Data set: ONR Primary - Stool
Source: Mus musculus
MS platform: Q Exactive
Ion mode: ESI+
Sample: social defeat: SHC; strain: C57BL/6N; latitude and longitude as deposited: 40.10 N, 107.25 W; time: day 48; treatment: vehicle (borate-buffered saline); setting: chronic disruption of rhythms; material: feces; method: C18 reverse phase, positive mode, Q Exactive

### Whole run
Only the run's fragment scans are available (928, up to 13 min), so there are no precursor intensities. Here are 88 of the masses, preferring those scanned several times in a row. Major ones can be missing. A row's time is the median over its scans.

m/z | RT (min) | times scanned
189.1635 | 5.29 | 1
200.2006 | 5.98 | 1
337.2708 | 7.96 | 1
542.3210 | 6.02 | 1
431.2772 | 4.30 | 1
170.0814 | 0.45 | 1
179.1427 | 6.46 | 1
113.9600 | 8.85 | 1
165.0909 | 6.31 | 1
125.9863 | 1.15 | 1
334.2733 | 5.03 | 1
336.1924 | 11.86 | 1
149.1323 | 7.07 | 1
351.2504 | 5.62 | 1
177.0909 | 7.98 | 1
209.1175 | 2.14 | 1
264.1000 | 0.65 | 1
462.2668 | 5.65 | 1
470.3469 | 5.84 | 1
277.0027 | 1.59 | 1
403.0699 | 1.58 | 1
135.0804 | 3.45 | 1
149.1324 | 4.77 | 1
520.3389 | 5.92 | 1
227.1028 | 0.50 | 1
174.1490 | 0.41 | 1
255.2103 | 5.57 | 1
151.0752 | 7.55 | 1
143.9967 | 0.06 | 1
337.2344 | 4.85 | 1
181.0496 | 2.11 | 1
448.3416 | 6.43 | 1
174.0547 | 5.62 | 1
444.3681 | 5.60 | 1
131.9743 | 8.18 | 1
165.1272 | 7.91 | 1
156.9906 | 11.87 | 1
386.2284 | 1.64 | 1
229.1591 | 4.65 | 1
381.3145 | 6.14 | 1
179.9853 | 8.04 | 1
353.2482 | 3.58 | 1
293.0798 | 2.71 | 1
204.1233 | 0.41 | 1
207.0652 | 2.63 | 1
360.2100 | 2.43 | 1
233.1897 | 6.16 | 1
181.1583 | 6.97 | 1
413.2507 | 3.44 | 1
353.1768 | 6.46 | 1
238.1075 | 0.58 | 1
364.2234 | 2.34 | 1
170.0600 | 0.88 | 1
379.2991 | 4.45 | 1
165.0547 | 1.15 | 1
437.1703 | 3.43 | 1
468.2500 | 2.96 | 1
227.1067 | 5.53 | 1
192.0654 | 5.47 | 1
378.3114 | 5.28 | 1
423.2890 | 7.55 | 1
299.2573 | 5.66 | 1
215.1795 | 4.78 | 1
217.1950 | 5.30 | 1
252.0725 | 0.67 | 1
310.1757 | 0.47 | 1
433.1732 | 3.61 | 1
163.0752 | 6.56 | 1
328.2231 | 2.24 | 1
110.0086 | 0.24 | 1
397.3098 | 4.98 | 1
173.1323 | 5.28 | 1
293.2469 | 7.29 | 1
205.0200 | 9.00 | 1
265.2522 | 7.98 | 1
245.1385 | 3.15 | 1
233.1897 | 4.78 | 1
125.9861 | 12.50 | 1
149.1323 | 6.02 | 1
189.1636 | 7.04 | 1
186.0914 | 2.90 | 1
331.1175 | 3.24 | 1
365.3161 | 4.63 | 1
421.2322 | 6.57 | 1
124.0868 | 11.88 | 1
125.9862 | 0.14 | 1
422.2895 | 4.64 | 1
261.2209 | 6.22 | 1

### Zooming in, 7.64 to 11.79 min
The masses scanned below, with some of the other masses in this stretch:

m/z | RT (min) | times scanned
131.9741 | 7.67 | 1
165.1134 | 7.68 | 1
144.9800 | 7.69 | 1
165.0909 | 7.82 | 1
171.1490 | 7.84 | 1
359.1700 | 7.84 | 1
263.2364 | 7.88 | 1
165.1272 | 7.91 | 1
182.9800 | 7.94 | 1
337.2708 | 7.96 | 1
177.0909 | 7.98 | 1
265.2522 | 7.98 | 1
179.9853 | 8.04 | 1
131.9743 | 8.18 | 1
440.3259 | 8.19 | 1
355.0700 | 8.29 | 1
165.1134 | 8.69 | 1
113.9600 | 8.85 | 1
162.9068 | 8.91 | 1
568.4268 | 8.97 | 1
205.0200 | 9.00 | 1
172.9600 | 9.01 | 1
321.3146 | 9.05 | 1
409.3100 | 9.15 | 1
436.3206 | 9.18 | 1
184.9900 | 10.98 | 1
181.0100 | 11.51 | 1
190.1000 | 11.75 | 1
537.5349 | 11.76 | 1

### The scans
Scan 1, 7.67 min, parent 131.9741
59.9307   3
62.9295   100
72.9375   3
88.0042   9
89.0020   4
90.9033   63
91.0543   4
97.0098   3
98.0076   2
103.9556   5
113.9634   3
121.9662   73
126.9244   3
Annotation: Reads as inorganic or metal-containing ion.

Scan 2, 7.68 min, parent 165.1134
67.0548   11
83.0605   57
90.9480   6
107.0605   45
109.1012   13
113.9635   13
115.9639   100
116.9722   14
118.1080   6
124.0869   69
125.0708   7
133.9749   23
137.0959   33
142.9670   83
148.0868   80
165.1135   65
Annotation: Best ion formula, uncertain: C8H13N4+.

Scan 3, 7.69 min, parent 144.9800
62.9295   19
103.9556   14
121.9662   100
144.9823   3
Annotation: Reads as inorganic or metal-containing ion. A better scan would help confirm this.

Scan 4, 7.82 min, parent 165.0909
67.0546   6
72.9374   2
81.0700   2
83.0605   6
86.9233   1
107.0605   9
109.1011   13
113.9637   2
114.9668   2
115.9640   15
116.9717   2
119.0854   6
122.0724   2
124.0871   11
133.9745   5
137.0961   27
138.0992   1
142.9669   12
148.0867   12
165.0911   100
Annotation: [M+H]+ of C10H12O2; best candidate, uncertain: Duroquinone, CC1=C(C)C(=O)C(C)=C(C)C1=O.

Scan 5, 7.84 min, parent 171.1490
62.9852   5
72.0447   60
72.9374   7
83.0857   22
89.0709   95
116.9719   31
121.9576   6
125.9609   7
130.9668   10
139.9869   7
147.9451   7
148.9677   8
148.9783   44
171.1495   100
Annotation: [M+H]+ of C9H18N2O; best candidate, uncertain: 3-Cyclohexyl-1,1-dimethylurea, CN(C)C(=O)NC1CCCCC1.
Chance of each structure for C9H18N2O [M+H]+:
3-Cyclohexyl-1,1-dimethylurea, CN(C)C(=O)NC1CCCCC1: 0.57
none of these: 0.43

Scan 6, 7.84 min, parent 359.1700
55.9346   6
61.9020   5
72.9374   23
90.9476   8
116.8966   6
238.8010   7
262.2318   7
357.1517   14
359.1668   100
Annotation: Likely iron adduct ion: FeC17H35O2S+. A better scan would help confirm this.

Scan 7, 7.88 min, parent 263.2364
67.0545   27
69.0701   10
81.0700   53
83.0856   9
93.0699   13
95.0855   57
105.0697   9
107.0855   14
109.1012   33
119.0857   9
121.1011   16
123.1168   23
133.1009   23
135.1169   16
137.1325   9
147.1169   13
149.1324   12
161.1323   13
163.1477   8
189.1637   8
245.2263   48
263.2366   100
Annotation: Composition C18H31O+; not identified further.

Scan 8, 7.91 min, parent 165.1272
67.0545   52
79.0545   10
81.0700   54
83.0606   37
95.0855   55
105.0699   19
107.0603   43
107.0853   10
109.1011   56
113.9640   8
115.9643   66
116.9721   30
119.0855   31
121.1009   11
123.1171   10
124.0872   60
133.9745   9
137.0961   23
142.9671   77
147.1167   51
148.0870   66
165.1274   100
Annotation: Best ion formula, uncertain: C11H17O+.

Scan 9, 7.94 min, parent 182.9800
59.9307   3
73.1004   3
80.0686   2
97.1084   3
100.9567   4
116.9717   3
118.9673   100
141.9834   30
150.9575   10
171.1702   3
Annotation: Reads as inorganic or metal-containing ion.

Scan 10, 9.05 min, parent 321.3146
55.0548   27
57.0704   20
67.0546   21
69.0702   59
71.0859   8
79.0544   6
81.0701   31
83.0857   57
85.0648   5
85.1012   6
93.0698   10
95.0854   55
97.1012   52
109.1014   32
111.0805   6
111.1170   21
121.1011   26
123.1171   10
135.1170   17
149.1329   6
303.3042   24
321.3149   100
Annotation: Composition C22H41O+; not identified further. Class: Fatty Acyls.

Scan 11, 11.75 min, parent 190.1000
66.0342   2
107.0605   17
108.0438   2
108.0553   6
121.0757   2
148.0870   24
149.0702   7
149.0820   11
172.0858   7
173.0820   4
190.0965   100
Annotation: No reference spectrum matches. No formula scored well.

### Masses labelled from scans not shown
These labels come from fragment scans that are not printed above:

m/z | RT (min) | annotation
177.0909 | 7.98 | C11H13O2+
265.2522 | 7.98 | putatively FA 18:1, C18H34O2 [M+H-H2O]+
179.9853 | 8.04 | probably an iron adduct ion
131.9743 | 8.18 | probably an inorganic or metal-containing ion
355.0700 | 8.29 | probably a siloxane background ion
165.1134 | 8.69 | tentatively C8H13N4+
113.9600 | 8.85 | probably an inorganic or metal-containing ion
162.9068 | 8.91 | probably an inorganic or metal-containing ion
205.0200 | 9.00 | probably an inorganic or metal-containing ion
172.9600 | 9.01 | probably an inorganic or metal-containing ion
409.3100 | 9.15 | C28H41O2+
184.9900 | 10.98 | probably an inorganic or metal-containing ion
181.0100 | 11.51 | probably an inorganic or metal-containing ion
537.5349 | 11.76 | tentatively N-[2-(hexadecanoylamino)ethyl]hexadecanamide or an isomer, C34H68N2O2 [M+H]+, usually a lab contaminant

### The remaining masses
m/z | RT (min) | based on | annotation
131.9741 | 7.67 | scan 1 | probably an inorganic or metal-containing ion
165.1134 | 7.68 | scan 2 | tentatively C8H13N4+
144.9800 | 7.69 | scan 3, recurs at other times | probably an inorganic or metal-containing ion (perhaps background, or a peak's tail)
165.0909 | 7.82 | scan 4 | tentatively Duroquinone, C10H12O2 [M+H]+
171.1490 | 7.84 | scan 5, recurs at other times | tentatively 3-Cyclohexyl-1,1-dimethylurea, C9H18N2O [M+H]+ (perhaps background, or a peak's tail)
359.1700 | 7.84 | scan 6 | probably an iron adduct ion
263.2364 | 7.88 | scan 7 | C18H31O+
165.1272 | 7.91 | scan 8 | tentatively C11H17O+
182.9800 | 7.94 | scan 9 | probably an inorganic or metal-containing ion
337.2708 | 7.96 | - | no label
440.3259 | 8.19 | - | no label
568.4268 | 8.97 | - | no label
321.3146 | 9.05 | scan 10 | C22H41O+
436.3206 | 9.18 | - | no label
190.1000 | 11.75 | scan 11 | no label